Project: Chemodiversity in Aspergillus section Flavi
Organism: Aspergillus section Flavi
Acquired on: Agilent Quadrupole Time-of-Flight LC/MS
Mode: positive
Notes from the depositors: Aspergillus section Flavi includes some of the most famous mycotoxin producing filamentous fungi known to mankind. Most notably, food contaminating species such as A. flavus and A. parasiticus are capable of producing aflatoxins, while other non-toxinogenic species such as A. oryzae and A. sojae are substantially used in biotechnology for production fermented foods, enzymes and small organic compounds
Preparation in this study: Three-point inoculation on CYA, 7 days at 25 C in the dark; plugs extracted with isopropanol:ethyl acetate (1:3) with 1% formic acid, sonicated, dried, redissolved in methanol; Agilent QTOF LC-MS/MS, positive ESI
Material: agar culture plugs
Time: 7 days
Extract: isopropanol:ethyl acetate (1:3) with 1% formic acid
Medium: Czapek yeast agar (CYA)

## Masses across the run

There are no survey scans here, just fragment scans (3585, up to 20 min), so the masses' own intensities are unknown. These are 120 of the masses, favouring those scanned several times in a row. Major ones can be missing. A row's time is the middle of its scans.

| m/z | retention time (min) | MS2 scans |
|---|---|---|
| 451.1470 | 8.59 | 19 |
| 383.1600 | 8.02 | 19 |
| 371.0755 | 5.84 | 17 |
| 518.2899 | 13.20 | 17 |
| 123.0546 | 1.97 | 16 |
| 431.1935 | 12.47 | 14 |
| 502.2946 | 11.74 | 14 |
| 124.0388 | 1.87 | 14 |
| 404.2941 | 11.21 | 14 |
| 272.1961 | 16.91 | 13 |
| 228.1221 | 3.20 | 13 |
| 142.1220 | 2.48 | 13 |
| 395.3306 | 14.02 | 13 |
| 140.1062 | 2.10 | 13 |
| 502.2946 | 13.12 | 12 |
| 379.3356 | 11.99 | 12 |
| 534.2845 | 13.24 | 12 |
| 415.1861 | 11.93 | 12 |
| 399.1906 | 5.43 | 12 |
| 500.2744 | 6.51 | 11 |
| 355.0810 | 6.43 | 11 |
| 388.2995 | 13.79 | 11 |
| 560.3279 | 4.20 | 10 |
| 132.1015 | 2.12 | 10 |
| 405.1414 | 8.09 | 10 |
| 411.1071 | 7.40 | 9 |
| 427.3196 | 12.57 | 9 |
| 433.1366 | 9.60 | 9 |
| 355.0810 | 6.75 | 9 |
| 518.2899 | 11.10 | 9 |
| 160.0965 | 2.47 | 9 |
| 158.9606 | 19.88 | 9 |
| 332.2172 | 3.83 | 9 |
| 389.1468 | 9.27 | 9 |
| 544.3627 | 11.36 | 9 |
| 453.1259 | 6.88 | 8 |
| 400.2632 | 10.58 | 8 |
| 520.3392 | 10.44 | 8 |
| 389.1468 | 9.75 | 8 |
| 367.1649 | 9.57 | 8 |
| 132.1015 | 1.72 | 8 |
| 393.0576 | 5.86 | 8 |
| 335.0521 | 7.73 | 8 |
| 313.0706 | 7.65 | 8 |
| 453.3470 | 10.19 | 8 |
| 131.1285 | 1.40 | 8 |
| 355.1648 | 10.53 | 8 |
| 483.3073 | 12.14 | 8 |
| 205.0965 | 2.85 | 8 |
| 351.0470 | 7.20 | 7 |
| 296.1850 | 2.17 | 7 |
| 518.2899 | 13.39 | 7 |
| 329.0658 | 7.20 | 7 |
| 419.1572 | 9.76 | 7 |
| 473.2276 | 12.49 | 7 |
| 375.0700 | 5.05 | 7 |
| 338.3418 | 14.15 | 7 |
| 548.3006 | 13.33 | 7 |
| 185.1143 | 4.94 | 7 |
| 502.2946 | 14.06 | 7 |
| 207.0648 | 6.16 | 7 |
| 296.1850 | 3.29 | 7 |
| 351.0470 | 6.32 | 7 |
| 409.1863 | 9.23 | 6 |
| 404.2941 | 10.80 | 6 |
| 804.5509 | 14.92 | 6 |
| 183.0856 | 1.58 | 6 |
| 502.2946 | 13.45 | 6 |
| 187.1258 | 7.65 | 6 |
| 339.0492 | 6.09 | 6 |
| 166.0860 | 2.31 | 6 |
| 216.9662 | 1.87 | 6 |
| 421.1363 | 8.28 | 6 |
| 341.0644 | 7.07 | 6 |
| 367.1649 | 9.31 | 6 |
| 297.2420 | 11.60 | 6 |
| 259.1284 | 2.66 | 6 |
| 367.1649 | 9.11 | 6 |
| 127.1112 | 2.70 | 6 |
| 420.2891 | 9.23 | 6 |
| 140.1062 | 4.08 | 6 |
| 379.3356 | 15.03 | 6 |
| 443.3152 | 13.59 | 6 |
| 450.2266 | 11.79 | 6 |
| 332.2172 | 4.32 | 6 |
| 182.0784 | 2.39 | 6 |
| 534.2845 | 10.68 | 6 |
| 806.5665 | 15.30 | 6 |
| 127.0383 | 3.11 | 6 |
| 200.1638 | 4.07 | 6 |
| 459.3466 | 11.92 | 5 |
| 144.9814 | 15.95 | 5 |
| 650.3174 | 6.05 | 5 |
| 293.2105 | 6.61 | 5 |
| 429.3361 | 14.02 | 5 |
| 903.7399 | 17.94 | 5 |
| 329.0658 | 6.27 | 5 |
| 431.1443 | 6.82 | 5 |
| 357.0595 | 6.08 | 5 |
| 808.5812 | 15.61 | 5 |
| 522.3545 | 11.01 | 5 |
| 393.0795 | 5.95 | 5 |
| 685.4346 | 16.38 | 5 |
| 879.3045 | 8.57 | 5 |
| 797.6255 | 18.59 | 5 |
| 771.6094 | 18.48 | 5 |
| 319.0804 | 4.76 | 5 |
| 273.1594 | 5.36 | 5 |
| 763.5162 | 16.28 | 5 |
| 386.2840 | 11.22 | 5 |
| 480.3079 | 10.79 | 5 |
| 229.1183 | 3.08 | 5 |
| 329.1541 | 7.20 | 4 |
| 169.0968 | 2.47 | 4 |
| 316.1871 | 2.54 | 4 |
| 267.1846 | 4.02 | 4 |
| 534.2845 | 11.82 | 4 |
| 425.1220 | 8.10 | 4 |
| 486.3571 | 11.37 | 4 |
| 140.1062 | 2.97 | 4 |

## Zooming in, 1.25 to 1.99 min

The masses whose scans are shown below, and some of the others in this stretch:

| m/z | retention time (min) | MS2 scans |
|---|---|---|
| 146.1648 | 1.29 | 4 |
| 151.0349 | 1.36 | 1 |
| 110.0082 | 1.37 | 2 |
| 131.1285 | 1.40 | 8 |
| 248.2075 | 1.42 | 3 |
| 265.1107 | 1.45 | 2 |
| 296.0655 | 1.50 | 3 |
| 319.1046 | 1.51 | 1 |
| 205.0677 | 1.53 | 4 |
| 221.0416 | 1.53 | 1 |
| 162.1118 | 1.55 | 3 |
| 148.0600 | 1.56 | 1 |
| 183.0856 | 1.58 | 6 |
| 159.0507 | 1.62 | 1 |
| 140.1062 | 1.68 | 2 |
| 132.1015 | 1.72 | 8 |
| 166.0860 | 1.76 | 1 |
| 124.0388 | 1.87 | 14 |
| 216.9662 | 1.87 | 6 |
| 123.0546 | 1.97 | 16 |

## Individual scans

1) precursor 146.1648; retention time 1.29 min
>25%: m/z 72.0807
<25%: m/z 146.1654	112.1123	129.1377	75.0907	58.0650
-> spermidine, C7H19N3, [M+H]+, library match (level 2). SMILES NCCCCNCCCN. (Organonitrogen compounds).
Peaks: m/z 58.0650 C3H8N+ loss of C4H12N2; m/z 72.0807 C4H10N+ (*CCCCN); m/z 75.0907 C3H11N2+ loss of C4H9N; m/z 129.1377 C7H17N2+ loss of NH3; m/z 146.1654 C7H20N3+ (precursor)

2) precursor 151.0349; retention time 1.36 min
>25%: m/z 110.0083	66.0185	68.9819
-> Ion formula probably C3H7N2O5+. Another ion of the same compound would help confirm this.
Peaks: m/z 110.0083 CH4NO5+ loss of C2H3N

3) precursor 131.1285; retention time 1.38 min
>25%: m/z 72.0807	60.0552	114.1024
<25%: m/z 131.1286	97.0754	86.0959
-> Ion formula C5H15N4+; adduct and structure open. Class: Organonitrogen compounds.
Peaks: m/z 72.0807 C4H10N+ loss of CH5N3; m/z 114.1024 C5H12N3+ loss of NH3; m/z 131.1286 C5H15N4+ (precursor)

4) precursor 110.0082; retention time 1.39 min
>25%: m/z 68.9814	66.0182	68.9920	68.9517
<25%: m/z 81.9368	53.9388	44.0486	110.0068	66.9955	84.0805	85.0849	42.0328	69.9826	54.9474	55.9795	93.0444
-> Ion formula probably CH4NO5+. Much of the strong signal is not assigned to this ion.

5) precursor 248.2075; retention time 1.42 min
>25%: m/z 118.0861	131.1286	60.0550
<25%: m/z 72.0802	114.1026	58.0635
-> Candidate ion formulas, none certain: C10H26N5O2+, score 0.45. Small ions: 131.1286 C5H15N4+, 72.0802 C4H10N+.

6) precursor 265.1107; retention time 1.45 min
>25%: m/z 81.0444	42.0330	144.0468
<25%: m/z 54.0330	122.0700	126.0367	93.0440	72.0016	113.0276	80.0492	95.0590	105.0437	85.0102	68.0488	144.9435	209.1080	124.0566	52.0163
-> C12H17N4OS, seen as [M]+. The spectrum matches Thiamine, Cc1ncc(C[n+]2csc(CCO)c2C)c(N)n1 (MSI level 2). (Organoheterocyclic compounds / Diazines).
Peaks: m/z 42.0330 C2H4N+; m/z 54.0330 C3H4N+; m/z 80.0492 C5H6N+ loss of C7H11N3OS; m/z 81.0444 C4H5N2+ loss of C8H12N2OS; m/z 85.0102 C4H5S+ loss of C8H12N4O; m/z 93.0440 C5H5N2+ loss of C7H12N2OS; m/z 95.0590 C5H7N2+ loss of C7H10N2OS; m/z 122.0700 C6H8N3+ (*Cc1cnc(C)nc1N); m/z 126.0367 C6H8NS+ loss of C6H9N3O; m/z 144.0468 C6H10NOS+ loss of C6H7N3

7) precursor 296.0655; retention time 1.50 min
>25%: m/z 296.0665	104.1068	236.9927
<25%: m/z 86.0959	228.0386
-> Glycero-3-phosphocholine, C[N+](C)(C)CCOP(=O)([O-])OCC(O)CO; C8H20NO6P, [M+K]+. No standard was run. Class: Glycerophospholipids.
Peaks: m/z 86.0959 C5H12N+; m/z 104.1068 C5H14NO+ choline; m/z 236.9927 C5H11KO6P+ (*CCOP(=O)([O-])OCC(O)CO); m/z 296.0665 C8H20KNO6P+ (precursor)
Candidates for C8H20NO6P [M+K]+, with the chance of each: Glycero-3-phosphocholine, C[N+](C)(C)CCOP(=O)([O-])OCC(O)CO, p=95%; none of these, p=5%

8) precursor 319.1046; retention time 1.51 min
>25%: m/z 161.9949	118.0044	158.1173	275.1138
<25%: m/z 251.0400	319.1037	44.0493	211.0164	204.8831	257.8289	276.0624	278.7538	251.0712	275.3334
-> Candidate ion formulas, none certain: C12H20N2O6P+, score 0.27. Precursor loses CO2 to 275.1138. Small ions: 44.0493 C2H6N+.

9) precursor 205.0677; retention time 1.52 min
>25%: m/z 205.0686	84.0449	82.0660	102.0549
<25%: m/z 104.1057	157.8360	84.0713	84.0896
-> Ion formula probably C6H14NaO6+. A better scan would help confirm this. Much of the strong signal is not assigned to this ion.

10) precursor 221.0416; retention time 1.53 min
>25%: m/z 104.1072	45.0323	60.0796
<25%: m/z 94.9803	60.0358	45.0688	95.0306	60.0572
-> Ion formula C6H14KO6+; adduct and structure open. Another ion of the same compound would help confirm this. Much of the strong signal is not assigned to this ion.

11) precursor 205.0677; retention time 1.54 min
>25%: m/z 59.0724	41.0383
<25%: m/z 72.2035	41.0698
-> Ion formula C6H14NaO6+; adduct and structure open. Another ion of the same compound would help confirm this. Much of the strong signal is not assigned to this ion.

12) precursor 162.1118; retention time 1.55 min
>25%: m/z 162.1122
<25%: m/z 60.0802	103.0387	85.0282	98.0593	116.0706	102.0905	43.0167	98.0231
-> Ion formula C7H16NO3+; adduct and structure open. Class: Organonitrogen compounds.
Peaks: m/z 43.0167 C2H3O+ loss of C5H13NO2; m/z 60.0802 C3H10N+ loss of C4H6O3; m/z 85.0282 C4H5O2+; m/z 98.0593 C5H8NO+; m/z 102.0905 C5H12NO+ loss of C2H4O2; m/z 103.0387 C4H7O3+ loss of C3H9N; m/z 116.0706 C5H10NO2+ loss of C2H6O; m/z 162.1122 C7H16NO3+ (precursor)

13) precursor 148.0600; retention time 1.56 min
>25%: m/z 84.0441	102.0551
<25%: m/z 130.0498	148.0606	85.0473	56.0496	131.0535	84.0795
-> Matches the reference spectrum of glutamic acid. Formula C5H9NO4, ion [M+H]+, structure NC(CCC(=O)O)C(=O)O. Compound class: Organic acids and derivatives / Carboxylic acids and derivatives.
Peaks: m/z 56.0496 C3H6N+ loss of C2H4O4; m/z 84.0441 C4H6NO+ loss of CH2O2 + H2O; m/z 102.0551 C4H8NO2+ loss of CH2O2; m/z 130.0498 C5H8NO3+ loss of H2O; m/z 148.0606 C5H10NO4+ (precursor)

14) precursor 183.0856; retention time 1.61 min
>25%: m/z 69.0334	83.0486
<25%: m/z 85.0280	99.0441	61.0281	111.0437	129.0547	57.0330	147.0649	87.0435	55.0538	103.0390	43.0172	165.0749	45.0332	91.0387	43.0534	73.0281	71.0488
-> [M+H]+ of C6H14O6. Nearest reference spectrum Mannitol, OCC(O)C(O)C(O)C(O)CO; the fit is partial, so an isomer is as likely. Belongs to Organooxygen compounds.
Peaks: m/z 55.0538 C4H7+; m/z 57.0330 C3H5O+; m/z 61.0281 C2H5O2+ loss of C4H10O4; m/z 69.0334 C4H5O+; m/z 71.0488 C4H7O+; m/z 73.0281 C3H5O2+; m/z 83.0486 C5H7O+; m/z 85.0280 C4H5O2+; m/z 87.0435 C4H7O2+; m/z 91.0387 C3H7O3+ loss of C3H8O3; m/z 99.0441 C5H7O2+; m/z 103.0390 C4H7O3+; m/z 111.0437 C6H7O2+; m/z 129.0547 C6H9O3+ loss of 3 H2O; m/z 147.0649 C6H11O4+ loss of 2 H2O; m/z 165.0749 C6H13O5+ loss of H2O

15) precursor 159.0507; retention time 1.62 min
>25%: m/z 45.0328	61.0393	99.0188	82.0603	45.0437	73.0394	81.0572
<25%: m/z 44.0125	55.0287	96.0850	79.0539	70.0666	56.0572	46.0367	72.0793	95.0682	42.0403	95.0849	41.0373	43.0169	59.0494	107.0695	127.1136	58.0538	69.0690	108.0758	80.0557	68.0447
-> [M+H]+ of C4H6N4O3; best candidate, uncertain: Allantoin, NC(=O)NC1N=C(O)N=C1O.
Peaks: m/z 43.0169 C2H3O+ loss of C2H4N4O2; m/z 44.0125 CH2NO+ loss of C3H5N3O2; m/z 45.0328 C2H5O+ loss of C2H2N4O2; m/z 55.0287 C2H3N2+ loss of C2H4N2O3; m/z 73.0394 C2H5N2O+ loss of C2H2N2O2; m/z 99.0188 C3H3N2O2+ loss of CH4N2O
Candidates for C4H6N4O3 [M+H]+, with the chance of each: Allantoin, NC(=O)NC1N=C(O)N=C1O, p=58%; N-carbamoyl-N'-(methylideneamino)oxamide, C=NNC(=O)C(=O)NC(N)=O, p=4%; none of these, p=38%

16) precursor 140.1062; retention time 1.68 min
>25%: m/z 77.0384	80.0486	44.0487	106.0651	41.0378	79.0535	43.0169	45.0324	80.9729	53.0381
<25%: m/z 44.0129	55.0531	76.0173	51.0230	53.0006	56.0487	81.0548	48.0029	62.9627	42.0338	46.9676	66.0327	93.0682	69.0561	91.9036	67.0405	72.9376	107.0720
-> Likely formula C8H13NO ([M+H]+, ion C8H14NO+).
Peaks: m/z 41.0378 C3H5+ loss of C5H9NO; m/z 42.0338 C2H4N+ loss of C6H10O; m/z 43.0169 C2H3O+ loss of C6H11N; m/z 44.0129 CH2NO+ loss of C7H12; m/z 44.0487 C2H6N+ loss of C6H8O; m/z 45.0324 C2H5O+ loss of C6H9N; m/z 51.0230 C4H3+ loss of C4H11NO; m/z 53.0381 C4H5+ loss of C4H9NO; m/z 55.0531 C4H7+ loss of C4H7NO; m/z 56.0487 C3H6N+ loss of C5H8O; m/z 66.0327 C4H4N+ loss of C4H10O; m/z 77.0384 C6H5+; m/z 79.0535 C6H7+ loss of C2H7NO; m/z 80.0486 C5H6N+ loss of C3H8O; m/z 106.0651 C7H8N+

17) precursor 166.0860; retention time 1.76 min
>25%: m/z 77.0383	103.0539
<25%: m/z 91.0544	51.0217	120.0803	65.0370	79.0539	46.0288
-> C9H11NO2, seen as [M+H]+. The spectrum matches Phenylalanine, NC(Cc1ccccc1)C(=O)O (MSI level 2). Compound class: Organic acids and derivatives > Carboxylic acids and derivatives.
Peaks: m/z 51.0217 C4H3+ loss of C5H9NO2; m/z 77.0383 C6H5+ phenyl; m/z 79.0539 C6H7+ (*c1ccccc1); m/z 91.0544 C7H7+ benzyl/tropylium; m/z 103.0539 C8H7+ loss of CH5NO2; m/z 120.0803 C8H10N+ phenylalanine immonium

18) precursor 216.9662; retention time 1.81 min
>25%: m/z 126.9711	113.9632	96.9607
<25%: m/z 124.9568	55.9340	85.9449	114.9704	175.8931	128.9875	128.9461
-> Reads as inorganic or metal-containing ion.

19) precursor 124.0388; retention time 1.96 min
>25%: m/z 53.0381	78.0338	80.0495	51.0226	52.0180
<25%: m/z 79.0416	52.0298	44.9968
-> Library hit: nicotinic acid; C6H5NO2; [M+H]+; O=C(O)c1cccnc1. Class: Organoheterocyclic compounds / Pyridines and derivatives.
Peaks: m/z 44.9968 CHO2+ loss of C5H5N; m/z 51.0226 C4H3+ loss of C2H3NO2; m/z 52.0180 C3H2N+ loss of C3H4O2; m/z 53.0381 C4H5+ loss of C2HNO2; m/z 78.0338 C5H4N+ loss of CH2O2; m/z 79.0416 C5H5N+•; m/z 80.0495 C5H6N+ loss of CO2

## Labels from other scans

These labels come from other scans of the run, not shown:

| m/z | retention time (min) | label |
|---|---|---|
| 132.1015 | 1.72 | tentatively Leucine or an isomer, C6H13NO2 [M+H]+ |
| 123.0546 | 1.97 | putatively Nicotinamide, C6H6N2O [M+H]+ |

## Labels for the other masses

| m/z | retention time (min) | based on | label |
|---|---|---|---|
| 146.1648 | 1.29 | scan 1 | putatively spermidine, C7H19N3 [M+H]+ |
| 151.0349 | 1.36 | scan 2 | tentatively C3H7N2O5+ |
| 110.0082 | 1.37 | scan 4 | tentatively CH4NO5+ (the spectrum may be mixed) |
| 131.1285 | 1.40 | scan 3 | C5H15N4+ |
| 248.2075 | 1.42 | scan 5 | unknown |
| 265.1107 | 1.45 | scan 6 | putatively Thiamine, C12H17N4OS [M]+ |
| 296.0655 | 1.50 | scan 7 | Glycero-3-phosphocholine, C8H20NO6P [M+K]+ |
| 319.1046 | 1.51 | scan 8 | unknown |
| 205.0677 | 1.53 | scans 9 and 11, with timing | probably [M+Na]+ of the molecule that gives 183.0856 (tentatively Mannitol or an isomer) |
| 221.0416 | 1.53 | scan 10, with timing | probably [M+K]+ of the molecule that gives 183.0856 (tentatively Mannitol or an isomer) |
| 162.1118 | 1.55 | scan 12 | C7H16NO3+ |
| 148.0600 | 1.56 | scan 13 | putatively glutamic acid, C5H9NO4 [M+H]+ |
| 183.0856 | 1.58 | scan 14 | tentatively Mannitol or an isomer, C6H14O6 [M+H]+ |
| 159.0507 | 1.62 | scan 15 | tentatively Allantoin, C4H6N4O3 [M+H]+ |
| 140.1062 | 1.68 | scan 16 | probably C8H13NO [M+H]+ |
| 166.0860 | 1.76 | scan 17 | putatively Phenylalanine, C9H11NO2 [M+H]+ |
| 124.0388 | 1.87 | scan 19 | putatively nicotinic acid, C6H5NO2 [M+H]+ |
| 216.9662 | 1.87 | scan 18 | probably an inorganic or metal-containing ion |

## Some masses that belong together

- At 1.58 min, 3 masses probably come from one molecule, tentatively Mannitol or an isomer (C6H14O6): 183.0856 [M+H]+, 205.0677 [M+Na]+ and 221.0416 [M+K]+.